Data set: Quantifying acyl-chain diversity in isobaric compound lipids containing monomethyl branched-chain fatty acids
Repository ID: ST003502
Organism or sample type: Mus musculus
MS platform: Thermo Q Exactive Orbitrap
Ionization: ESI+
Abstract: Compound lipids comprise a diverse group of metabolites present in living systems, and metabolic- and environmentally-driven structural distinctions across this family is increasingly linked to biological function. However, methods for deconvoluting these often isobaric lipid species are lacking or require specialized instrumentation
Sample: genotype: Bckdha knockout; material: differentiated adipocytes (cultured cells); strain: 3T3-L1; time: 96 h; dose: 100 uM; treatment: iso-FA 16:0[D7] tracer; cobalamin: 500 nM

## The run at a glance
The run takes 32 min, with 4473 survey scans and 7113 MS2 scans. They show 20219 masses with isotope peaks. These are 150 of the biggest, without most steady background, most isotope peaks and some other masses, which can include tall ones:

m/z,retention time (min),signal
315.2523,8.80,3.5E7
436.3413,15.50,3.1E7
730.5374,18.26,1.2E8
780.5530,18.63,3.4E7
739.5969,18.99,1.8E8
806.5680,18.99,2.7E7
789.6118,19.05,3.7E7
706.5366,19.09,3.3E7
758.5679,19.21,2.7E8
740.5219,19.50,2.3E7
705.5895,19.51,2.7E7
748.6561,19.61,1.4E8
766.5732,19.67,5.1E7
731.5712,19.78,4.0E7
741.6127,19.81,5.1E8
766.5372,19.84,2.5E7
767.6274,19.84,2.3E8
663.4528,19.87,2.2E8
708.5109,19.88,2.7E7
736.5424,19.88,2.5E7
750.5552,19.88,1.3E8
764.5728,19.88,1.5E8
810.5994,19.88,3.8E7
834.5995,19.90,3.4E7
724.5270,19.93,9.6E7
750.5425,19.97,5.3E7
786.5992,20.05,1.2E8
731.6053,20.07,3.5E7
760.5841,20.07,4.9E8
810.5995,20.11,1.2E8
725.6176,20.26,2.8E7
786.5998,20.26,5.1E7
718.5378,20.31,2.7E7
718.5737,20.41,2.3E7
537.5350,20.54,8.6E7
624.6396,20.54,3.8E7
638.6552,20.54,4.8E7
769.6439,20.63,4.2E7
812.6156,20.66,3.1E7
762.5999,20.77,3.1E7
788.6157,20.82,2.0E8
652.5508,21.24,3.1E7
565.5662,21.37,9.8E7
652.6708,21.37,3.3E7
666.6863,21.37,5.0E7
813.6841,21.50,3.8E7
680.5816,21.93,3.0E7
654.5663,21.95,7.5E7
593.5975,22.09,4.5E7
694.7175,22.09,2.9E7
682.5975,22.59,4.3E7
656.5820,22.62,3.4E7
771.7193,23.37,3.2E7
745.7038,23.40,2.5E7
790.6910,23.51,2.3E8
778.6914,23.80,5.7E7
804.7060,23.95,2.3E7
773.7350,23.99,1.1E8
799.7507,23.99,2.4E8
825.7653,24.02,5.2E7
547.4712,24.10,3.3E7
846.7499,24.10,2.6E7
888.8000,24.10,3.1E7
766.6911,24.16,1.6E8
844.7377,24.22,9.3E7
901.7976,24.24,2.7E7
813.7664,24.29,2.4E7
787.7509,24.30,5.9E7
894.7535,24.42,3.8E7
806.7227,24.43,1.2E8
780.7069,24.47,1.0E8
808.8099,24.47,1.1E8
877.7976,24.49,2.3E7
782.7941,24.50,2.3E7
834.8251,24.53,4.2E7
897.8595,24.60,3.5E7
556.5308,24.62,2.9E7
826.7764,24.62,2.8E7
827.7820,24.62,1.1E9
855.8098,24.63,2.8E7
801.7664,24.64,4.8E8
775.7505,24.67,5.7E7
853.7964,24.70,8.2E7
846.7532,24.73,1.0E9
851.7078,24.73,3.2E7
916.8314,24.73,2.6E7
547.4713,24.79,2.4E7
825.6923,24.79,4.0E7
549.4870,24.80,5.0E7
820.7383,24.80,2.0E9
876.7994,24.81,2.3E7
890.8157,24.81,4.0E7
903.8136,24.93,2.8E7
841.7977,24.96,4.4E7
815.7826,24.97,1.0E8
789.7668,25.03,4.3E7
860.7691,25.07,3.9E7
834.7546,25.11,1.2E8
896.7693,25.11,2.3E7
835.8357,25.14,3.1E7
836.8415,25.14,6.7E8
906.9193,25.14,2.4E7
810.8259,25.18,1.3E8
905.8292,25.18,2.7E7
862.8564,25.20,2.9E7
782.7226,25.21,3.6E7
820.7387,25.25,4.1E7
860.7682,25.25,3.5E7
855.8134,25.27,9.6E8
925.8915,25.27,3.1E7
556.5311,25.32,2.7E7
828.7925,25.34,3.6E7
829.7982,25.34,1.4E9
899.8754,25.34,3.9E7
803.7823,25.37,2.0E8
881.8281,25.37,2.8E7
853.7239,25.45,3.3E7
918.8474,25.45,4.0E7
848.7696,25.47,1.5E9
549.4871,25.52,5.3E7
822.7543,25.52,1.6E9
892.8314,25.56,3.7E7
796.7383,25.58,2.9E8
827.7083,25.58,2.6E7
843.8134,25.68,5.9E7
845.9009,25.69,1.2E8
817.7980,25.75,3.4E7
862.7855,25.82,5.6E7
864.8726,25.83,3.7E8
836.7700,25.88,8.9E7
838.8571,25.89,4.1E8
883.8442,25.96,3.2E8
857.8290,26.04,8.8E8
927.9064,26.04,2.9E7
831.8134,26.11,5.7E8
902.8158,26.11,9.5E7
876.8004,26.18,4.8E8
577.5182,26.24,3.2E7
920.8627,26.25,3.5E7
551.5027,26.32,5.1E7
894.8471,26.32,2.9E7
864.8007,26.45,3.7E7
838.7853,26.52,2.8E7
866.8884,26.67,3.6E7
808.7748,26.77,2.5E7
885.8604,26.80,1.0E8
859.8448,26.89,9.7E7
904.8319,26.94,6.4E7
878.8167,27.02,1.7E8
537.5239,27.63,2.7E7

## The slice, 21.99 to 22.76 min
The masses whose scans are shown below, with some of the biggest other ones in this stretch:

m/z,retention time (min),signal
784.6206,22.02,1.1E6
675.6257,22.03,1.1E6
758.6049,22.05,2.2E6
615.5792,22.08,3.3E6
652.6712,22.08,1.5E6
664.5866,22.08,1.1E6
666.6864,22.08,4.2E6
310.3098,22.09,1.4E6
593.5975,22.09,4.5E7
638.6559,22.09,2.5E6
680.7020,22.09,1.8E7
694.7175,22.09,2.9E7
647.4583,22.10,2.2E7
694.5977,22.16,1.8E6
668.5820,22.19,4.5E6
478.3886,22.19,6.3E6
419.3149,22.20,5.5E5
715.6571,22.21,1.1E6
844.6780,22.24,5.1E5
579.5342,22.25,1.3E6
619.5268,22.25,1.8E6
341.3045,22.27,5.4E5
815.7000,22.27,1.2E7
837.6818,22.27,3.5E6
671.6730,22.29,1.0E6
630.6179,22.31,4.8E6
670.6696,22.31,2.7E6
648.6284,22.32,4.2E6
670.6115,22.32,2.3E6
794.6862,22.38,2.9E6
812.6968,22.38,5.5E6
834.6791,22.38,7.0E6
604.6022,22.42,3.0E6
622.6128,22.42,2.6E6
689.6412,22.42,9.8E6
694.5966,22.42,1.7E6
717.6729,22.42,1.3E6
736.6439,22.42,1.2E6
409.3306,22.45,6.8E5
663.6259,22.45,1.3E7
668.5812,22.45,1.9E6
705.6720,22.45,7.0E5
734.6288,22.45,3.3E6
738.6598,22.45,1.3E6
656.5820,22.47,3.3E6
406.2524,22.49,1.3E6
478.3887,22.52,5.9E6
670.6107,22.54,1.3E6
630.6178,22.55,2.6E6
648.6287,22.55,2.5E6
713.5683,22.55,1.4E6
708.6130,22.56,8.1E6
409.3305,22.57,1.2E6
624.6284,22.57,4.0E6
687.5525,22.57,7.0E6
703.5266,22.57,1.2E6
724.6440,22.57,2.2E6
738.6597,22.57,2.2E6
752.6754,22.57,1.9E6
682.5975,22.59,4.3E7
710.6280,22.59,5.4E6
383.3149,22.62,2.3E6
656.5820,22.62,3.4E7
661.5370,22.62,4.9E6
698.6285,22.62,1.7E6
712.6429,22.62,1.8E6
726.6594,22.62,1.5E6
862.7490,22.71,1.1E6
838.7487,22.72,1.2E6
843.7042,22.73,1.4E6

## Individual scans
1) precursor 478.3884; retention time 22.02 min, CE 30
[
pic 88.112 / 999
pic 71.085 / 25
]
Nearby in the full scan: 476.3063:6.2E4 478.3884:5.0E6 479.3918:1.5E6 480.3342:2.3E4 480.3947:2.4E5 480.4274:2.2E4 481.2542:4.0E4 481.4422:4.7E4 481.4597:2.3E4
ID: Best ion formula, uncertain: C29H52NO4+.

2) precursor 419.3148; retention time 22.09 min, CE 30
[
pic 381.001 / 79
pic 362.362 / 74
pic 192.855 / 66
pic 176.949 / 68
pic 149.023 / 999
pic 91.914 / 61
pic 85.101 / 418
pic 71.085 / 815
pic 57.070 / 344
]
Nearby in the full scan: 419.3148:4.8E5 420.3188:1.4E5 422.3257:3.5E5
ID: Peaks explained: 149.023 C8H5O3+, 85.101 C6H13+, 71.085 C5H11+, 57.070 C4H9+. Ion C26H43O4+, likely [M+H]+ of C26H42O4; structure open. Likely class: Benzene and substituted derivatives.

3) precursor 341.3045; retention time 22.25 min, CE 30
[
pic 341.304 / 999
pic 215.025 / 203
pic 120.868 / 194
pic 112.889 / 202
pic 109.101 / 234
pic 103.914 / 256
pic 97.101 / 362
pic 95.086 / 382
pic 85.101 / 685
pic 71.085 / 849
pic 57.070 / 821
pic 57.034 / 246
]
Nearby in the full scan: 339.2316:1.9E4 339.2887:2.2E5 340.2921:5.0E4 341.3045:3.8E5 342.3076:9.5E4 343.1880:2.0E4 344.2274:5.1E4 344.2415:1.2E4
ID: Fragment formulas: 95.086 C7H11+, 85.101 C6H13+, 71.085 C5H11+, 57.070 C4H9+. Composition C21H41O3+; not identified further. Likely class: Glycerolipids.

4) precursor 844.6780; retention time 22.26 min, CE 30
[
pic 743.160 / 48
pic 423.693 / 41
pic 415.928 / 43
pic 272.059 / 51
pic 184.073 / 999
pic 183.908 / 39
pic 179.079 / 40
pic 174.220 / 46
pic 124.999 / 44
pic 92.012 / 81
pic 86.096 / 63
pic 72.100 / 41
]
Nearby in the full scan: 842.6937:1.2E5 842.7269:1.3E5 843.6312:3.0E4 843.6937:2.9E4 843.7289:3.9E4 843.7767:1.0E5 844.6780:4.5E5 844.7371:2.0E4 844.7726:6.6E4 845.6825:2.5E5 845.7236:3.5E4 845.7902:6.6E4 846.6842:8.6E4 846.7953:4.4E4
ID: Assigned product ions: 184.073 C5H15NO4P+, 86.096 C5H12N+. phosphatidylcholine; PC 40:1; C48H94NO8P; [M+H]+.

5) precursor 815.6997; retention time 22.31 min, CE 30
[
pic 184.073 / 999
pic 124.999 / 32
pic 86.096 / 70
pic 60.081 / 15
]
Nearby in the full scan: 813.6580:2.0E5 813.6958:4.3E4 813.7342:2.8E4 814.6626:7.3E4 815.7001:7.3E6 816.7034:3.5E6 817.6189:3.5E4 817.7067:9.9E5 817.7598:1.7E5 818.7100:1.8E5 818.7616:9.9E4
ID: Assigned ions: 184.073 C5H15NO4P+, 86.096 C5H12N+. [M+H]+ of SM 42:1;O2, C47H95N2O6P.

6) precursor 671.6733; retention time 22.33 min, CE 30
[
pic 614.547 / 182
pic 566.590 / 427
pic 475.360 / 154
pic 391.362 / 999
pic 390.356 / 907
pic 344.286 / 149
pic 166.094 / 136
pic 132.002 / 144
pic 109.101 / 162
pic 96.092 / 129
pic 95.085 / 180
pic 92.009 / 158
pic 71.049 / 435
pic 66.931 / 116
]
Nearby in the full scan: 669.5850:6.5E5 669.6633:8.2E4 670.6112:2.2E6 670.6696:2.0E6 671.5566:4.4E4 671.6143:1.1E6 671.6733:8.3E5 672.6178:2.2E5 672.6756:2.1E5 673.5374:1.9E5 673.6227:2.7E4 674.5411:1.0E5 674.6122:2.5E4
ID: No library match. Formula: undetermined. Low-mass fragments fit 109.101 C8H13+, 95.085 C7H11+, 71.049 C4H7O+. The spectrum may be mixed.

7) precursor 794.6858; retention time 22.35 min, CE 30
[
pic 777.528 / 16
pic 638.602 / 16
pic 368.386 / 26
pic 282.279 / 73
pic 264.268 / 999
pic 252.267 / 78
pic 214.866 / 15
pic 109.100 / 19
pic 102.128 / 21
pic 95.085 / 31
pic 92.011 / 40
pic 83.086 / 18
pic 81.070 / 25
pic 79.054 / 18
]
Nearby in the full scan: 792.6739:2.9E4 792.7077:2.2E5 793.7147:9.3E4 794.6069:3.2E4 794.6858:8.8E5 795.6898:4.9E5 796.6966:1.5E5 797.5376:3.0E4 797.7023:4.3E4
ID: Peaks explained: 282.279 C18H36NO+, 264.268 C18H34N+, 252.267 C17H34N+. Ion C48H92NO7+, likely [M+H-H2O]+ of C48H93NO8; structure open.

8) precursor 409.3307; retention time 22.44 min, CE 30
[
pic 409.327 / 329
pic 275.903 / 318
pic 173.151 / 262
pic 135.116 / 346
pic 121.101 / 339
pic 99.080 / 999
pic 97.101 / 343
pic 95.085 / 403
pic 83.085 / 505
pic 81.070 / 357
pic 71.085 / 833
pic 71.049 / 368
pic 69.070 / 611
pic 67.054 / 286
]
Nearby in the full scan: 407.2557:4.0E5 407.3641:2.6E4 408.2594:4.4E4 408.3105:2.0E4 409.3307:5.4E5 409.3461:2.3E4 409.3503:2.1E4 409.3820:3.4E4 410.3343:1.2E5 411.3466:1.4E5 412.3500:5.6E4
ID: Assigned product ions: 99.080 C6H11O+, 95.085 C7H11+, 83.085 C6H11+, 71.085 C5H11+, 71.049 C4H7O+, 69.070 C5H9+. Composition C25H45O4+; not identified further. Likely class: Glycerolipids. Possibly formed in the source.

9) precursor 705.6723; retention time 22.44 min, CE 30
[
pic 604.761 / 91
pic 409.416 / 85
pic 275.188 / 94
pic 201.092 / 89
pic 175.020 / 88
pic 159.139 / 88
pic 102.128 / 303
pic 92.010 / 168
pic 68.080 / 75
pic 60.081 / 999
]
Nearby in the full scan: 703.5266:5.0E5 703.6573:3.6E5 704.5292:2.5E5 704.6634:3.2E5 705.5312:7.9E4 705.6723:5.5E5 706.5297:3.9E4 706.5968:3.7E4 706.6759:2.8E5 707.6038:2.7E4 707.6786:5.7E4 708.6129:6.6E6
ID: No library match. Formula: undetermined. Low-mass fragments fit 102.128 C6H16N+, 60.081 C3H10N+.

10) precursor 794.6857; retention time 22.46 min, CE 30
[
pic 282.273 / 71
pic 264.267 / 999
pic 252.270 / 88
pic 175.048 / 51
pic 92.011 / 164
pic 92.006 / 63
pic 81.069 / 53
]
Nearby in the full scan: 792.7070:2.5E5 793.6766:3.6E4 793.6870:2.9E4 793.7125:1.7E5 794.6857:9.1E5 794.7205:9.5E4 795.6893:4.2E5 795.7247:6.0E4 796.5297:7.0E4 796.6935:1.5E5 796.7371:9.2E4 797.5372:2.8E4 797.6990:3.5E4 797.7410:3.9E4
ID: Best ion formula, uncertain: C48H92NO7+. Another ion of the same compound would help confirm this.

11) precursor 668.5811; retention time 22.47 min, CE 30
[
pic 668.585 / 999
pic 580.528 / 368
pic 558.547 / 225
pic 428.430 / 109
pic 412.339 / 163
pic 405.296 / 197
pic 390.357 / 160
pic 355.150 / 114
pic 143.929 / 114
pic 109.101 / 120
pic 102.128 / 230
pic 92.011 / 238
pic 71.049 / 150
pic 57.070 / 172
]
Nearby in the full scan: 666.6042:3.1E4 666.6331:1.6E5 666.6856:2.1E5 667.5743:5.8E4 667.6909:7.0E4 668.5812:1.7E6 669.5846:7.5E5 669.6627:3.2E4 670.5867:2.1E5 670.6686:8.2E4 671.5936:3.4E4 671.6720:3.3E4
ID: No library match. Formula: undetermined. Low-mass fragments fit 109.101 C8H13+, 102.128 C6H16N+, 71.049 C4H7O+, 57.070 C4H9+.

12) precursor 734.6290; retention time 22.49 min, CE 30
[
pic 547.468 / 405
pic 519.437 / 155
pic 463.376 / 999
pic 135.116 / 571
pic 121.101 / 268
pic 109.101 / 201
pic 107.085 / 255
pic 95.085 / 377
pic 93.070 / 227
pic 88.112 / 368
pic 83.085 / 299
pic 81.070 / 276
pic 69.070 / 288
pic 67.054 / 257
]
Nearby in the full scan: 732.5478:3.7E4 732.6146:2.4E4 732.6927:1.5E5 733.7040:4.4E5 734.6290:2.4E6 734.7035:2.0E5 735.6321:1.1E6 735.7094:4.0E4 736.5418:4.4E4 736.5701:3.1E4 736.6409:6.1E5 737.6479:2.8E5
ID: Assigned product ions: 463.376 C29H51O4+, 135.116 C10H15+, 95.085 C7H11+, 83.085 C6H11+. Composition C45H84NO6+; not identified further.

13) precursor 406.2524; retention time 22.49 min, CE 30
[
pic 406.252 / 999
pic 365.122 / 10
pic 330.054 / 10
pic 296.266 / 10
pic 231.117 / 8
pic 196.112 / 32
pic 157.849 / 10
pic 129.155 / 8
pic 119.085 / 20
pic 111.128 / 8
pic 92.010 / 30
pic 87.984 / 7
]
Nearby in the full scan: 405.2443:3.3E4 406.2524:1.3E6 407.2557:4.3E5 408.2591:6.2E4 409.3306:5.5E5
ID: Best ion formula, uncertain: C30H32N+. A better scan would help confirm this.

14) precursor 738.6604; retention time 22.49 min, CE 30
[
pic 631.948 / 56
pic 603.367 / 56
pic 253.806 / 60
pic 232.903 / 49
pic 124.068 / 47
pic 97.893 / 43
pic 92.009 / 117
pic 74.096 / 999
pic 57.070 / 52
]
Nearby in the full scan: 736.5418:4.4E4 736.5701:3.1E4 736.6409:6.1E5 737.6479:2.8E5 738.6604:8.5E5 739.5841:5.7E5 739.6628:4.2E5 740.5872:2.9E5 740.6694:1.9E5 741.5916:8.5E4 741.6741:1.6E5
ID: Best ion formula, uncertain: C45H88NO6+. A better scan would help confirm this.

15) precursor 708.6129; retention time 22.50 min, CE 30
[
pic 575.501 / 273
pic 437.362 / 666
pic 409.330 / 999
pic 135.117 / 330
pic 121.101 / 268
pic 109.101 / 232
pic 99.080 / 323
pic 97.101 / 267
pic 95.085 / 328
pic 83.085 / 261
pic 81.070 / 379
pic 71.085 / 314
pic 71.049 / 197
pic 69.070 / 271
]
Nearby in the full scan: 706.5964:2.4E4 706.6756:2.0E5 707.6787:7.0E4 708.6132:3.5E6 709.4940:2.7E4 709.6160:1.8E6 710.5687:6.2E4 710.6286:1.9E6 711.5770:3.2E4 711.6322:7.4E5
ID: Fragment formulas: 437.362 C27H49O4+, 409.330 C25H45O4+, 135.117 C10H15+, 81.070 C6H9+. [M+NH4]+ of TG 40:2, C43H78O6 (rule-based lipid annotation).

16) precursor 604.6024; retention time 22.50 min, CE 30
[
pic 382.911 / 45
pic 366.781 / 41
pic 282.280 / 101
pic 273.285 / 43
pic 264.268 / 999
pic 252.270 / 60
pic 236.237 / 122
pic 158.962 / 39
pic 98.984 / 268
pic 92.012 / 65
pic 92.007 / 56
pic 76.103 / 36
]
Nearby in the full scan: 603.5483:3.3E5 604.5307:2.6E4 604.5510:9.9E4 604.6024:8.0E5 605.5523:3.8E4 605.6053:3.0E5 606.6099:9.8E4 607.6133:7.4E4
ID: Assigned ions: 264.268 C18H34N+, 236.237 C16H30N+. Cer 18:1;O2/22:0, C40H79NO3, [M+H-H2O]+; ceramide by its class-specific fragments.

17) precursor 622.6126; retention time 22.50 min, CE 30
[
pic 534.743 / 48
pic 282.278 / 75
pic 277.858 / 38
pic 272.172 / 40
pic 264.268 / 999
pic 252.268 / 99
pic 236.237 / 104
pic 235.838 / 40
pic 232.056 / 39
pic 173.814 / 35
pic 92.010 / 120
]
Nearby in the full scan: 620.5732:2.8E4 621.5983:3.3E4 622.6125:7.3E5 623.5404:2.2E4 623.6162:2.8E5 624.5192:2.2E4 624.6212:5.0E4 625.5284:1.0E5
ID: Fragment formulas: 264.268 C18H34N+, 252.268 C17H34N+, 236.237 C16H30N+. Cer 18:1;O2/22:0, C40H79NO3, [M+H]+; ceramide by its class-specific fragments.

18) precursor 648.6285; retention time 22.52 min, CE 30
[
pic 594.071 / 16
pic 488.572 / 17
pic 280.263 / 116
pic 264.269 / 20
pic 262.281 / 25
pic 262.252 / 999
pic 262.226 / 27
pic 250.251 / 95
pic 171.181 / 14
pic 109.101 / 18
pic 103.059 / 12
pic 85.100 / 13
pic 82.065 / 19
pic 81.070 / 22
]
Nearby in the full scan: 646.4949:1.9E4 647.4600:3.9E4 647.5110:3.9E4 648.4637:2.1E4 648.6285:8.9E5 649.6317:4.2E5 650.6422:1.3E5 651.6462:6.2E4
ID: Assigned product ions: 280.263 C18H34NO+, 262.252 C18H32N+. Tentatively the lipid Cer 42:2;O2 (C42H81NO3, [M+H]+).

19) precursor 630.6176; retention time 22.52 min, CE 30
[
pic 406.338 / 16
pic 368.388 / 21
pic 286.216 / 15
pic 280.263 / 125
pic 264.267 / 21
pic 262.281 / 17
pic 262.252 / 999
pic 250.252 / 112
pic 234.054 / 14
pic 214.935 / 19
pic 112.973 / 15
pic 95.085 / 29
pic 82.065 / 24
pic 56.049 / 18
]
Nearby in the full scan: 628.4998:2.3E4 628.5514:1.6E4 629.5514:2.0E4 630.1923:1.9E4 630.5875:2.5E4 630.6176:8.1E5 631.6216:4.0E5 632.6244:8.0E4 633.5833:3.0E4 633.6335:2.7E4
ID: Fragments: 280.263 C18H34NO+, 262.252 C18H32N+, 250.252 C17H32N+. Composition C42H80NO2+; not identified further. Likely class: Fatty Acyls.

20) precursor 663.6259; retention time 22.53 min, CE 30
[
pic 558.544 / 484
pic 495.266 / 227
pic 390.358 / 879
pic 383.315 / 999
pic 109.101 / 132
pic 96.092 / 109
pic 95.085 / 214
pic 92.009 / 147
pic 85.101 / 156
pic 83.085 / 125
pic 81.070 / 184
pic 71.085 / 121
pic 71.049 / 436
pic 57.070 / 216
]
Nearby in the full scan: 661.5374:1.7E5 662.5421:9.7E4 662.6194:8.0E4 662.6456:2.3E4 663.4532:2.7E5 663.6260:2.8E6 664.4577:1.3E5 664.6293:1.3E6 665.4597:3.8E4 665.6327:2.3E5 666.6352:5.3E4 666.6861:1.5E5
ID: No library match. Formula: undetermined. Low-mass fragments fit 95.085 C7H11+, 85.101 C6H13+, 81.070 C6H9+, 71.049 C4H7O+, 57.070 C4H9+.

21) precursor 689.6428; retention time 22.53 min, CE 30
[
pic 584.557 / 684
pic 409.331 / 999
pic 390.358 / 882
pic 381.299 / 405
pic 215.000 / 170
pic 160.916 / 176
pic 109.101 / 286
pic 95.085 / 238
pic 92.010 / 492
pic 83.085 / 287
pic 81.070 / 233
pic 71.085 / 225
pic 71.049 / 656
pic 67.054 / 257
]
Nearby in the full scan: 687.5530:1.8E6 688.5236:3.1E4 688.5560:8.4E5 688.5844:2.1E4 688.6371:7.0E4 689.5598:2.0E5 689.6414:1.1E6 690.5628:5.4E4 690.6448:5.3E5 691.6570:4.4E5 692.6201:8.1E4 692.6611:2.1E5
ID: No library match. Formula: undetermined. Low-mass fragments fit 109.101 C8H13+, 95.085 C7H11+, 83.085 C6H11+, 71.049 C4H7O+, 67.054 C5H7+.

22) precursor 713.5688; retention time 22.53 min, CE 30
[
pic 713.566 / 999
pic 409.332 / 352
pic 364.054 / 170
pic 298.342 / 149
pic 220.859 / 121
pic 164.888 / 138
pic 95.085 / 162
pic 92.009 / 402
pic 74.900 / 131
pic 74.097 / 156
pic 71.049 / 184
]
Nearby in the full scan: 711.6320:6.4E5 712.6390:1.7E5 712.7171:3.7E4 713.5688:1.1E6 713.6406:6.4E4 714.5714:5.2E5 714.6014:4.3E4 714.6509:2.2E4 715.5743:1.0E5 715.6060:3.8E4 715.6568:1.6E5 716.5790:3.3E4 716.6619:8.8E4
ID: Appears at about the same time as scan 15, and the two masses fit one molecule, C43H78O6, as [M+NH4]+ there and [M+Na]+ here. That would make the ion C43H78NaO6+.

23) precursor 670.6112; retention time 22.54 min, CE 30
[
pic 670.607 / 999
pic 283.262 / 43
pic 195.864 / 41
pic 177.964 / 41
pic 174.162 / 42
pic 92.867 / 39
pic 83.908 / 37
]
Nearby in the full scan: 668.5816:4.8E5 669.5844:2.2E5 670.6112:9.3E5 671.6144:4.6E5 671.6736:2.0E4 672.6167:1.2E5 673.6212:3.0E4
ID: Appears at about the same time as scan 18, and together they fit one molecule, C42H81NO3, as [M+H]+ there and [M+Na]+ here. So this ion is probably C42H81NNaO3+.

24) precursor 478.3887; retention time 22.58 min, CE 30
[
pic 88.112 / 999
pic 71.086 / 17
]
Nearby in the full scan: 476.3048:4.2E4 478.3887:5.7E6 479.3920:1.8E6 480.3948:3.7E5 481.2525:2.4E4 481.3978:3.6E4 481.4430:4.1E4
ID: Best ion formula, uncertain: C29H52NO4+.

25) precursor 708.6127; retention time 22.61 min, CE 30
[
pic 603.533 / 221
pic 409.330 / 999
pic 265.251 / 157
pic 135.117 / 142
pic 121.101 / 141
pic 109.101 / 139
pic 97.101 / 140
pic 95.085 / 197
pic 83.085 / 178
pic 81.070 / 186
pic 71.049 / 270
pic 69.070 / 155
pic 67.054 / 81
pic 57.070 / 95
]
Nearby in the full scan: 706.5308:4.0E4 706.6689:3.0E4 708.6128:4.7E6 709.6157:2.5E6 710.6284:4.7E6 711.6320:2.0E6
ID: Assigned product ions: 603.533 C39H71O4+, 409.330 C25H45O4+, 71.049 C4H7O+. Ion C43H82NO6+, likely [M+NH4]+ of C43H78O6; structure open. Likely class: Glycerolipids.

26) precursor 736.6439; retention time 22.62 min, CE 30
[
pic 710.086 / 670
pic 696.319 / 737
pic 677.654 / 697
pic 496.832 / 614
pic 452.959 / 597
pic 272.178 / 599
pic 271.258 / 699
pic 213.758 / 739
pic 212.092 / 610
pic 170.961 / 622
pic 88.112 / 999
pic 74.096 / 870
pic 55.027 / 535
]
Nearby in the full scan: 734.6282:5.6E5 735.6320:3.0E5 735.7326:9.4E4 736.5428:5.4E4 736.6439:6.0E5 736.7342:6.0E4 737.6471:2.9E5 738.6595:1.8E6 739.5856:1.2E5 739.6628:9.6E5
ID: Best ion formula, uncertain: C45H86NO6+. Some main peaks are unassigned, so the spectrum may be mixed.

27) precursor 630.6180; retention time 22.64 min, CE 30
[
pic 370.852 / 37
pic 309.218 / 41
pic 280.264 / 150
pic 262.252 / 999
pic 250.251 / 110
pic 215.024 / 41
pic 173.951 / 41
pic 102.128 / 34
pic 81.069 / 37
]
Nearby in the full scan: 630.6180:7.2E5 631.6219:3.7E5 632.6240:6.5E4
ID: Peaks explained: 280.264 C18H34NO+, 262.252 C18H32N+, 250.251 C17H32N+. Composition C42H80NO2+; not identified further.

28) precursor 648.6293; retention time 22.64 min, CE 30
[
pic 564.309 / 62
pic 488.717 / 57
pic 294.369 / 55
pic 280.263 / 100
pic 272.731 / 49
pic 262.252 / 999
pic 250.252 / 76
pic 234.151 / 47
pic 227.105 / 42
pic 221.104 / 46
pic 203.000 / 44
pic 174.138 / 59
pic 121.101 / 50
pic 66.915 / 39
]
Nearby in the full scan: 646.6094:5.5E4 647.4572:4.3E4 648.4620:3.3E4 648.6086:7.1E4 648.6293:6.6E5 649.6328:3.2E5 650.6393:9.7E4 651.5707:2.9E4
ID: Ion C42H82NO3+, likely [M+H]+ of C42H81NO3; structure open. A better scan would help confirm this.

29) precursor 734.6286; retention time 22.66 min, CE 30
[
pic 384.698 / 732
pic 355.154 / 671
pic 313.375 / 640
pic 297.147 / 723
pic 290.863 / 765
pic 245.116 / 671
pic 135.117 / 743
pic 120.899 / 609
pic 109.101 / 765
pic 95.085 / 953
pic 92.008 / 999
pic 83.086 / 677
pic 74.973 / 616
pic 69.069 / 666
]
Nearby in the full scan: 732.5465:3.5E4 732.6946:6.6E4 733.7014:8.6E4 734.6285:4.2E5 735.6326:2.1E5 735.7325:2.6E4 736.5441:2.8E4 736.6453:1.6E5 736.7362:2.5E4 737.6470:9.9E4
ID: Fragments: 297.147 C19H21O3+, 245.116 C15H17O3+, 135.117 C10H15+, 109.101 C8H13+, 95.085 C7H11+, 83.086 C6H11+. Best ion formula, uncertain: C45H84NO6+.

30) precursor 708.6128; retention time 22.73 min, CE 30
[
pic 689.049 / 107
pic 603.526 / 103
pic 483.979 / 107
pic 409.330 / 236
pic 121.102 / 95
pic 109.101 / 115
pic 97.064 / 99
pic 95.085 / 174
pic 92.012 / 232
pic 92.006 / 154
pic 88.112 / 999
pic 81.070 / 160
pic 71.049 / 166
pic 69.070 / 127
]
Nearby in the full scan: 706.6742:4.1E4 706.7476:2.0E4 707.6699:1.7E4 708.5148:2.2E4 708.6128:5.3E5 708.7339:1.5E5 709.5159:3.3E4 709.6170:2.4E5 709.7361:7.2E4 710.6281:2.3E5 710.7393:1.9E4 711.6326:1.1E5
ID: Fragments: 409.330 C25H45O4+, 95.085 C7H11+. Best ion formula, uncertain: C43H82NO6+.

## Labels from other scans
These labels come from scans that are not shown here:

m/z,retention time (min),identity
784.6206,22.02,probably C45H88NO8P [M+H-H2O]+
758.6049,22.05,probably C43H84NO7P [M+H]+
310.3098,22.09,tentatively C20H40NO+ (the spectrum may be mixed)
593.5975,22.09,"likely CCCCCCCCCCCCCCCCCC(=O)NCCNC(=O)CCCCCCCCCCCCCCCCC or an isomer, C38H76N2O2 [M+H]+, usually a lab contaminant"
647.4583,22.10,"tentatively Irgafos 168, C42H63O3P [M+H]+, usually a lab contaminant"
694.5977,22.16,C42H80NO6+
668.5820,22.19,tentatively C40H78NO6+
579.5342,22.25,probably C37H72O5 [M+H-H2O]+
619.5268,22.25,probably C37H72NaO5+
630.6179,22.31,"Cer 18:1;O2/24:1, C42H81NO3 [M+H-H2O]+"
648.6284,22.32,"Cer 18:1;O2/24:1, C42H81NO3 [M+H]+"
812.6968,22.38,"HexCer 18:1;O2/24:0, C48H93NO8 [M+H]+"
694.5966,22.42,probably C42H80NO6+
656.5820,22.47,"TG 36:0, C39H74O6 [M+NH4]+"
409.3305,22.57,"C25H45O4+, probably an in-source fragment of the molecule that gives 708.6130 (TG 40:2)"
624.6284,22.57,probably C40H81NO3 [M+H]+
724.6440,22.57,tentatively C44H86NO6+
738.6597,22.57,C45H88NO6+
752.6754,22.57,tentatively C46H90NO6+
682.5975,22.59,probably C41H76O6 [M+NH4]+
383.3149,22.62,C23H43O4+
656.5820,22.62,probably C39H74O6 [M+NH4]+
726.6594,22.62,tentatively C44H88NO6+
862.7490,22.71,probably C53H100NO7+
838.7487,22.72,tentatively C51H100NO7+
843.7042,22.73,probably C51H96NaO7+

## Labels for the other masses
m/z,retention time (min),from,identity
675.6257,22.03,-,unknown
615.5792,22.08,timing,"probably [M+Na]+ of the molecule that gives 593.5975 (C38H76N2O2), usually a lab contaminant"
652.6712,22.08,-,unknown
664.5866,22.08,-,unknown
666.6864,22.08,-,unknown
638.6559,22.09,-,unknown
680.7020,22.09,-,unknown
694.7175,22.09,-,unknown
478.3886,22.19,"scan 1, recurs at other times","tentatively C29H52NO4+ (perhaps background, or a peak's tail)"
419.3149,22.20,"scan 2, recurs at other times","probably C26H42O4 [M+H]+ (perhaps background, or a peak's tail)"
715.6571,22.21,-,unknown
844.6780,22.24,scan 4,"PC 40:1, C48H94NO8P [M+H]+"
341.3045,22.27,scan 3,C21H41O3+
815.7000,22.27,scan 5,"SM 42:1;O2, C47H95N2O6P [M+H]+"
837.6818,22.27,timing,probably [M+Na]+ of the molecule that gives 815.7000 (SM 42:1;O2)
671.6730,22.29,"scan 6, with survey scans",probably an isotope peak of 670.6696
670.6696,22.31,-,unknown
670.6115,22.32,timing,probably [M+Na]+ of the molecule that gives 648.6284 (Cer 18:1;O2/24:1)
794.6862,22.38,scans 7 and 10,probably C48H93NO8 [M+H-H2O]+
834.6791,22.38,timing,probably [M+Na]+ of the molecule that gives 812.6968 (HexCer 18:1;O2/24:0)
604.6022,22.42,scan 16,"Cer 18:1;O2/22:0, C40H79NO3 [M+H-H2O]+"
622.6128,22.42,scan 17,"Cer 18:1;O2/22:0, C40H79NO3 [M+H]+"
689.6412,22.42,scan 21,unknown
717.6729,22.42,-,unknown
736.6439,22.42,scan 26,tentatively C45H86NO6+ (the spectrum may be mixed)
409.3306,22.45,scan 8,C25H45O4+
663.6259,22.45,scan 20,unknown
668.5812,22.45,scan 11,unknown
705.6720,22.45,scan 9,unknown
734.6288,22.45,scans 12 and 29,C45H84NO6+
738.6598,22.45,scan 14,tentatively C45H88NO6+
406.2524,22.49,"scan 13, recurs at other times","tentatively C30H32N+ (perhaps background, or a peak's tail)"
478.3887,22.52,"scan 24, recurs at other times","tentatively C29H52NO4+ (perhaps background, or a peak's tail)"
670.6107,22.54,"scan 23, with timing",probably [M+Na]+ of the molecule that gives 648.6287 (tentatively Cer 42:2;O2)
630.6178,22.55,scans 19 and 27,C42H80NO2+
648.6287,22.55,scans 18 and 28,"tentatively Cer 42:2;O2, C42H81NO3 [M+H]+"
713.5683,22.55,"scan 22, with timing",probably [M+Na]+ of the molecule that gives 708.6130 (TG 40:2)
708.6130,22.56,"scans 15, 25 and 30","TG 40:2, C43H78O6 [M+NH4]+"
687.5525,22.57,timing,probably [M+Na]+ of the molecule that gives 682.5975 (C41H76O6)
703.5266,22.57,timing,probably [M+K]+ of the molecule that gives 682.5975 (C41H76O6)
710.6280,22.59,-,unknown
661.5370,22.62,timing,probably [M+Na]+ of the molecule that gives 656.5820 (C39H74O6)
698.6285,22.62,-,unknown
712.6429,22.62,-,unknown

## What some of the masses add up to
- At 22.09 min, 2 masses probably come from one molecule, likely CCCCCCCCCCCCCCCCCC(=O)NCCNC(=O)CCCCCCCCCCCCCCCCC or an isomer (C38H76N2O2), usually a lab contaminant: 593.5975 [M+H]+ and 615.5792 [M+Na]+.
- At 22.27 min, 2 masses probably come from one molecule, SM 42:1;O2 (C47H95N2O6P): 815.7000 [M+H]+ and 837.6818 [M+Na]+.
- At 22.32 min, 2 masses probably come from one molecule, Cer 18:1;O2/24:1 (C42H81NO3): 648.6284 [M+H]+ and 670.6115 [M+Na]+.
- At 22.38 min, 2 masses probably come from one molecule, HexCer 18:1;O2/24:0 (C48H93NO8): 812.6968 [M+H]+ and 834.6791 [M+Na]+.
- At 22.55 min, 2 masses probably come from one molecule, tentatively Cer 42:2;O2 (C42H81NO3): 648.6287 [M+H]+ and 670.6107 [M+Na]+.
- At 22.56 min, 3 masses probably come from one molecule, TG 40:2 (C43H78O6): 708.6130 [M+NH4]+, 713.5683 [M+Na]+ and 409.3305 fragment.
- At 22.59 min, 3 masses probably come from one molecule, C41H76O6: 682.5975 [M+NH4]+, 687.5525 [M+Na]+ and 703.5266 [M+K]+.
- At 22.62 min, 2 masses probably come from one molecule, C39H74O6: 656.5820 [M+NH4]+ and 661.5370 [M+Na]+.